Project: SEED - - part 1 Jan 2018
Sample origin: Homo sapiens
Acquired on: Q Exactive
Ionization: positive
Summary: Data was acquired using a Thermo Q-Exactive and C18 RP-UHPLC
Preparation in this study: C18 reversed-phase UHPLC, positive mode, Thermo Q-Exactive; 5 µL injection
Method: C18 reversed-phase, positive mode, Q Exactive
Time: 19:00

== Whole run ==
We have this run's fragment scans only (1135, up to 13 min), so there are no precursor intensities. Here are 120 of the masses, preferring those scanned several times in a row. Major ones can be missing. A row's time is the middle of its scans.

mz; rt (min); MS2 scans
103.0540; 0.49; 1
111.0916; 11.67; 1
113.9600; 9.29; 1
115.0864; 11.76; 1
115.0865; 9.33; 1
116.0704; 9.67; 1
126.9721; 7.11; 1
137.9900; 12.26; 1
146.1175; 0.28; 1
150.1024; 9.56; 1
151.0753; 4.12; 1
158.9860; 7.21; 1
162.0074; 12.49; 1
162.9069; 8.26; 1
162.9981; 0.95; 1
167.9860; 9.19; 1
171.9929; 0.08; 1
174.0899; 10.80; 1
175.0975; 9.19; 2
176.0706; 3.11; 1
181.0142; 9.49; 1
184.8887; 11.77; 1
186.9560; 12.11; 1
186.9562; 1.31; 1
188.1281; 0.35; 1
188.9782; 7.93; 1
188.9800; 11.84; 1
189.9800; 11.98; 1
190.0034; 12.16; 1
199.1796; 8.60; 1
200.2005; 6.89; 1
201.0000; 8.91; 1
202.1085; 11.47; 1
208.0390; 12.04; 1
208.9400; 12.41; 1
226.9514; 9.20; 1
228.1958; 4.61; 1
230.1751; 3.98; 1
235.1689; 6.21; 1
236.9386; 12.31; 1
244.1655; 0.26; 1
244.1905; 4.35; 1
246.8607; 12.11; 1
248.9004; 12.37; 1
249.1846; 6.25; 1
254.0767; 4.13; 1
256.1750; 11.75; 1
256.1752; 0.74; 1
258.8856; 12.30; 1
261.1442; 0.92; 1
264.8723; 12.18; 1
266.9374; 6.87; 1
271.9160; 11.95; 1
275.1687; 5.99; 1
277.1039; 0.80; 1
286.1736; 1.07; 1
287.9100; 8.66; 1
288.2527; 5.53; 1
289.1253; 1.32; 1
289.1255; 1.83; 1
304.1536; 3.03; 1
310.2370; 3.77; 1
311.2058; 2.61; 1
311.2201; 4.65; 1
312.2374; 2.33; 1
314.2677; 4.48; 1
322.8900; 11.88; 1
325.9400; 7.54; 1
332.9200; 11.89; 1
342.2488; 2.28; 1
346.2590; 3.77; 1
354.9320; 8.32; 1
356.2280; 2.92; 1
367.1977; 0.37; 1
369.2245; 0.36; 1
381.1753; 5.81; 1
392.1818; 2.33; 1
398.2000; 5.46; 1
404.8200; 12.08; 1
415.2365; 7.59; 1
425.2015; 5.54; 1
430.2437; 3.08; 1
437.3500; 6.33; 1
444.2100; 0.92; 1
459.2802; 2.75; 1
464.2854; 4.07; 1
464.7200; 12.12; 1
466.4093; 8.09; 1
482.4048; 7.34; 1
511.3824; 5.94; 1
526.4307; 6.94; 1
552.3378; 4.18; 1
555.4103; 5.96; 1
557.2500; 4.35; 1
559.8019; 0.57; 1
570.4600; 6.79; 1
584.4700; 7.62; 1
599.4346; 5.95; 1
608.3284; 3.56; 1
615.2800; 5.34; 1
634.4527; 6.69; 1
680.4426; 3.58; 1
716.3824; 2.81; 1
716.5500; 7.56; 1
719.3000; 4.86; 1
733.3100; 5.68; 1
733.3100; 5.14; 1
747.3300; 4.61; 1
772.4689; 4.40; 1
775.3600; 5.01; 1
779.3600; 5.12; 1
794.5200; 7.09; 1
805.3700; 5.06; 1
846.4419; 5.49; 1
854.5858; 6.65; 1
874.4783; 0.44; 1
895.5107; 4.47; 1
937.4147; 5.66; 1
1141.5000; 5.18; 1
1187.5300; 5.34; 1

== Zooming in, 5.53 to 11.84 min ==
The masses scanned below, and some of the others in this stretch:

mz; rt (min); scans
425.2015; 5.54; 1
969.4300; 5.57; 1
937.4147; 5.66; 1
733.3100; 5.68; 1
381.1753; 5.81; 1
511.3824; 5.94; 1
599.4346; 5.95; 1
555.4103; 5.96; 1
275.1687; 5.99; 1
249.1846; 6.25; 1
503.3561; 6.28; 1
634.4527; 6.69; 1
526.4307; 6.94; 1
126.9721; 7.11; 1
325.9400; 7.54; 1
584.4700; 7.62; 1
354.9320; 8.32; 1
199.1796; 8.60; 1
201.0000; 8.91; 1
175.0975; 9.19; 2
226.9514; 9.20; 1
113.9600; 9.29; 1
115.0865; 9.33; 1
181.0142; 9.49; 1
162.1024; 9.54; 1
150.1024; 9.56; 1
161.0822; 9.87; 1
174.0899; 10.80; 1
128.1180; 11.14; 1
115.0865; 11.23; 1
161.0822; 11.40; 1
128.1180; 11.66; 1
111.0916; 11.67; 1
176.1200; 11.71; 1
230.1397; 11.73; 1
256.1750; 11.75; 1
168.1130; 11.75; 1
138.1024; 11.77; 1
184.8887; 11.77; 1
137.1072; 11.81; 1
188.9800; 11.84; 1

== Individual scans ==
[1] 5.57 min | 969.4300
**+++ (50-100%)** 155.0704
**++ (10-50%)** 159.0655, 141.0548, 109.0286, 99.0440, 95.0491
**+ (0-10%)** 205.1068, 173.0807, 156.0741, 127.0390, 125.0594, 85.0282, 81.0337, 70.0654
Small ions: 155.0704 C8H11O3+, 141.0548 C7H9O3+, 109.0286 C6H5O2+, 99.0440 C5H7O2+, 95.0491 C6H7O+, 70.0654 C4H8N+. No formula scored well. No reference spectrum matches.

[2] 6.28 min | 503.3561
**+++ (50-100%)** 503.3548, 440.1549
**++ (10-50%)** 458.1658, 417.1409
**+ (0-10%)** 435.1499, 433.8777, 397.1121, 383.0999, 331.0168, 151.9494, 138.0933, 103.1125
Ion formula C25H52NaO8+; adduct and structure open. This ion alone may not settle the call.

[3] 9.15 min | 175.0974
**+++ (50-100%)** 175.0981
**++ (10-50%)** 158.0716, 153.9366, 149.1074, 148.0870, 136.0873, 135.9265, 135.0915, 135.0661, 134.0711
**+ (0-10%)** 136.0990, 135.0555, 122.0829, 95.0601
Ion formula C9H11N4+; adduct and structure open.
Peak assignments: 95.0601: C5H7N2+ loss of C4H4N2 | 134.0711: C7H8N3+ loss of C2H3N | 135.0661: C6H7N4+ loss of C3H4 | 135.0915: C8H11N2+ loss of CN2 | 136.0873: C7H10N3+ loss of C2HN | 148.0870: C8H10N3+ loss of HCN | 158.0716: C9H8N3+ loss of NH3 | 175.0981: C9H11N4+ precursor

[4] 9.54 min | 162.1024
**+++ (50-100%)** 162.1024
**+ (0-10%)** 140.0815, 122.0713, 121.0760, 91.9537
C9H12N3+; most likely C9H11N3 as [M+H]+. No structure assigned.
Peak assignments: 121.0760: C7H9N2+ loss of C2H3N | 122.0713: C6H8N3+ loss of C3H4 | 162.1024: C9H12N3+ precursor

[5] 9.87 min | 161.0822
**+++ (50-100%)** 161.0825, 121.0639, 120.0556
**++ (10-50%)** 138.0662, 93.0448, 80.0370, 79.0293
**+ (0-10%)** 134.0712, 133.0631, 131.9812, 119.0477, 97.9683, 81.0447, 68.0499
Ion formula C8H9N4+; adduct and structure open.
Peak assignments: 68.0499: C4H6N+ loss of C4H3N3 | 79.0293: C4H3N2+ loss of C4H6N2 | 80.0370: C4H4N2+• | 81.0447: C4H5N2+ loss of C4H4N2 | 93.0448: C5H5N2+ loss of C3H4N2 | 120.0556: C6H6N3+ loss of C2H3N | 121.0639: C6H7N3+• | 134.0712: C7H8N3+ loss of HCN | 161.0825: C8H9N4+ precursor

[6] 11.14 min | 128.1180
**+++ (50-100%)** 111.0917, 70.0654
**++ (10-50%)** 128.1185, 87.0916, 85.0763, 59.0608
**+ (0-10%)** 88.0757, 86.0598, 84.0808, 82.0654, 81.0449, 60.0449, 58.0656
Ion formula C6H14N3+; adduct and structure open.
Peak assignments: 58.0656: C3H8N+ loss of C3H6N2 | 59.0608: C2H7N2+ loss of C4H7N | 70.0654: C4H8N+ loss of C2H6N2 | 82.0654: C5H8N+ loss of CH6N2 | 84.0808: C5H10N+ loss of CH4N2 | 85.0763: C4H9N2+ loss of C2H5N | 87.0916: C4H11N2+ loss of C2H3N | 111.0917: C6H11N2+ loss of NH3 | 128.1185: C6H14N3+ precursor

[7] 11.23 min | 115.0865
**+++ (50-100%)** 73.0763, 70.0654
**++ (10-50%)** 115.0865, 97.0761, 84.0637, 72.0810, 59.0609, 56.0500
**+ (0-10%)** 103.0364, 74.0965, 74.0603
C5H11N2O+; most likely C5H10N2O as [M+H]+. No structure assigned.
Peak assignments: 56.0500: C3H6N+ loss of C2H5NO | 59.0609: C2H7N2+ loss of C3H4O | 70.0654: C4H8N+ loss of CH3NO | 72.0810: C4H10N+ loss of HNCO | 73.0763: C3H9N2+ loss of C2H2O | 74.0603: C3H8NO+ loss of C2H3N | 97.0761: C5H9N2+ loss of H2O | 115.0865: C5H11N2O+ precursor
Chance of each structure for C5H10N2O [M+H]+: N-ethanimidoyl-N-methylacetamide, CC(=N)N(C)C(C)=O, p=0.10 | not listed, p=0.90

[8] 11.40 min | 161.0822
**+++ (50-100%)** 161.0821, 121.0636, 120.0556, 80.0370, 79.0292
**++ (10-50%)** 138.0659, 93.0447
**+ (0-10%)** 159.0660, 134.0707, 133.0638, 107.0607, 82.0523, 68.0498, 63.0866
Ion formula C8H9N4+; adduct and structure open.
Peak assignments: 68.0498: C4H6N+ loss of C4H3N3 | 79.0292: C4H3N2+ loss of C4H6N2 | 80.0370: C4H4N2+• | 93.0447: C5H5N2+ loss of C3H4N2 | 107.0607: C6H7N2+ loss of C2H2N2 | 120.0556: C6H6N3+ loss of C2H3N | 121.0636: C6H7N3+• | 134.0707: C7H8N3+ loss of HCN | 161.0821: C8H9N4+ precursor

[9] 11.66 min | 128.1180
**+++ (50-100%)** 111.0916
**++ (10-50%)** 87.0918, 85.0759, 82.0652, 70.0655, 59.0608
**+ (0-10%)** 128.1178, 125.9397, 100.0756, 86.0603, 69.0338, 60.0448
Ion formula C6H14N3+; adduct and structure open.
Peak assignments: 59.0608: C2H7N2+ loss of C4H7N | 70.0655: C4H8N+ loss of C2H6N2 | 82.0652: C5H8N+ loss of CH6N2 | 85.0759: C4H9N2+ loss of C2H5N | 87.0918: C4H11N2+ loss of C2H3N | 111.0916: C6H11N2+ loss of NH3 | 128.1178: C6H14N3+ precursor

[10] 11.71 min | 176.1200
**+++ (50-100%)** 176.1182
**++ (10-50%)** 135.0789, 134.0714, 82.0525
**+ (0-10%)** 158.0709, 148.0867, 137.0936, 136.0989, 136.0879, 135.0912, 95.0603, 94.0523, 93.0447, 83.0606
Ion formula C10H14N3+; adduct and structure open.
Peak assignments: 83.0606: C4H7N2+ loss of C6H7N | 93.0447: C5H5N2+ loss of C5H9N | 94.0523: C5H6N2+• | 95.0603: C5H7N2+ loss of C5H7N | 134.0714: C7H8N3+ loss of C3H6 | 135.0789: C7H9N3+• | 135.0912: C8H11N2+ loss of C2H3N | 136.0879: C7H10N3+ loss of C3H4 | 136.0989: C8H12N2+• | 148.0867: C8H10N3+ loss of C2H4 | 176.1182: C10H14N3+ precursor

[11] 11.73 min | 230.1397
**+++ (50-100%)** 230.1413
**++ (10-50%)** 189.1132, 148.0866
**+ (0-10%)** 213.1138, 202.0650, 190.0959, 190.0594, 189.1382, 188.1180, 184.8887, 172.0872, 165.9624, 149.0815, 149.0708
Ion formula C12H16N5+; adduct and structure open.
Peak assignments: 148.0866: C8H10N3+ loss of C4H6N2 | 149.0815: C7H9N4+ loss of C5H7N | 172.0872: C10H10N3+ loss of C2H6N2 | 188.1180: C11H14N3+ loss of CH2N2 | 189.1132: C10H13N4+ loss of C2H3N | 213.1138: C12H13N4+ loss of NH3 | 230.1413: C12H16N5+ precursor

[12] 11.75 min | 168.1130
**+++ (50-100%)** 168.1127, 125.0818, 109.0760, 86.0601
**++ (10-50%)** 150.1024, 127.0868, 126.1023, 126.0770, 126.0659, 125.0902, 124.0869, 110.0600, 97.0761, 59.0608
Ion formula C8H14N3O+; adduct and structure open.
Peak assignments: 59.0608: C2H7N2+ | 86.0601: C4H8NO+ loss of C4H6N2 | 97.0761: C5H9N2+ loss of C3H5NO | 109.0760: C6H9N2+ loss of C2H5NO | 110.0600: C6H8NO+ loss of C2H6N2 | 124.0869: C6H10N3+ loss of C2H4O | 126.0659: C5H8N3O+ loss of C3H6 | 126.1023: C6H12N3+ loss of C2H2O | 127.0868: C6H11N2O+ loss of C2H3N | 150.1024: C8H12N3+ loss of H2O | 168.1127: C8H14N3O+ precursor

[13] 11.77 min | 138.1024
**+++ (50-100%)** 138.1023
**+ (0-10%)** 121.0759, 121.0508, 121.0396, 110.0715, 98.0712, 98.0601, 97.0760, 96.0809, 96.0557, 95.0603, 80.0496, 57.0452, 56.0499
Ion formula C7H12N3+; adduct and structure open.
Peak assignments: 56.0499: C3H6N+ loss of C4H6N2 | 57.0452: C2H5N2+ loss of C5H7N | 80.0496: C5H6N+ loss of C2H6N2 | 95.0603: C5H7N2+ loss of C2H5N | 96.0557: C4H6N3+ loss of C3H6 | 96.0809: C6H10N+ loss of CH2N2 | 97.0760: C5H9N2+ loss of C2H3N | 98.0712: C4H8N3+ loss of C3H4 | 110.0715: C5H8N3+ loss of C2H4 | 121.0759: C7H9N2+ loss of NH3 | 138.1023: C7H12N3+ precursor

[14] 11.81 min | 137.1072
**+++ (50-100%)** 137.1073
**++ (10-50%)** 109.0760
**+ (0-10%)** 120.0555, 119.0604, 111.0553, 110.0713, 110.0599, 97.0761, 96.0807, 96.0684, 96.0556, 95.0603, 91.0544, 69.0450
Ion formula C8H13N2+; adduct and structure open.
Peak assignments: 69.0450: C3H5N2+ loss of C5H8 | 91.0544: C7H7+ loss of CH6N2 | 95.0603: C5H7N2+ loss of C3H6 | 96.0807: C6H10N+ loss of C2H3N | 97.0761: C5H9N2+ loss of C3H4 | 109.0760: C6H9N2+ loss of C2H4 | 137.1073: C8H13N2+ precursor
Chance of each structure for C8H12N2 [M+H]+: 2-ethyl-3,5-dimethylpyrazine, CCc1ncc(C)nc1C, p=0.14 | 2,3,5,6-Tetramethylpyrazine, Cc1nc(C)c(C)nc1C, p=0.06 | 3-Ethyl-2,5-dimethylpyrazine, CCc1nc(C)cnc1C, p=0.06 | 2-Isopropyl-5-methylpyrazine, Cc1cnc(C(C)C)cn1, p=0.04 | 5-Ethyl-2,3-dimethylpyrazine, CCc1cnc(C)c(C)n1, p=0.03 | not listed, p=0.67

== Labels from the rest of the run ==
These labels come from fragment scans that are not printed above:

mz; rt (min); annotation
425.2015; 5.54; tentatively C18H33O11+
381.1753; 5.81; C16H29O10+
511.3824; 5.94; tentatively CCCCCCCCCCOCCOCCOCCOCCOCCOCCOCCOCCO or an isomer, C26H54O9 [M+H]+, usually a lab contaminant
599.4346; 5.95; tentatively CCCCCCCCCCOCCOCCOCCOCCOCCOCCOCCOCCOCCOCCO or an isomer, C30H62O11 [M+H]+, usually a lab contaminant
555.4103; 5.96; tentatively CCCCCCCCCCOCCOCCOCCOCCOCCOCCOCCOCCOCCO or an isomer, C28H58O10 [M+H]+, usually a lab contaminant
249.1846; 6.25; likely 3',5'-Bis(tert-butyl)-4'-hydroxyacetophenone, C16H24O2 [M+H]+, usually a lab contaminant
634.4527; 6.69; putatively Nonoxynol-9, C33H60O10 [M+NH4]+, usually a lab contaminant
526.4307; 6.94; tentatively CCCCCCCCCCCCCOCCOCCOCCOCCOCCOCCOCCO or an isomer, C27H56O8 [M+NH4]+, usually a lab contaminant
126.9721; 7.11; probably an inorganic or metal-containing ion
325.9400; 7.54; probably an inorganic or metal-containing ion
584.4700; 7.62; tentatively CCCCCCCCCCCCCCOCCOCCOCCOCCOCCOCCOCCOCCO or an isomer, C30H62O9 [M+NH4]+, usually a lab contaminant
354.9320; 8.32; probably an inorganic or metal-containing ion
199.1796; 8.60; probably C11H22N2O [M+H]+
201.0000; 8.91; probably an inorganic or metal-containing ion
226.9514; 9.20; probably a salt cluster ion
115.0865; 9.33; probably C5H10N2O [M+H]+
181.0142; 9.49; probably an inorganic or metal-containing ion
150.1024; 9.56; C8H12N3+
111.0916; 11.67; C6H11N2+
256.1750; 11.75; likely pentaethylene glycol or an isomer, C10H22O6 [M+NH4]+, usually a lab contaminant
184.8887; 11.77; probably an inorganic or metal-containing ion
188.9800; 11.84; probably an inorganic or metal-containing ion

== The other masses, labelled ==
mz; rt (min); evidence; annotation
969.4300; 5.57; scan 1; unknown
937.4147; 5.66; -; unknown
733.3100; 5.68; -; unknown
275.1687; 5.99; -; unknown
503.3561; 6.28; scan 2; probably C25H52NaO8+
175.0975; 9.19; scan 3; C9H11N4+
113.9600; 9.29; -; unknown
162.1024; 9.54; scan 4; probably C9H11N3 [M+H]+
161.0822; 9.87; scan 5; C8H9N4+
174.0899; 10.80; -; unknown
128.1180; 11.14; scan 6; C6H14N3+
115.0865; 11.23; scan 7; probably C5H10N2O [M+H]+
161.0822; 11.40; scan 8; C8H9N4+
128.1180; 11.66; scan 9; C6H14N3+
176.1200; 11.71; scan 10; C10H14N3+
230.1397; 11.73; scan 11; C12H16N5+
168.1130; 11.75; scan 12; C8H14N3O+
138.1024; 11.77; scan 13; C7H12N3+
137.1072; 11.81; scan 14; C8H13N2+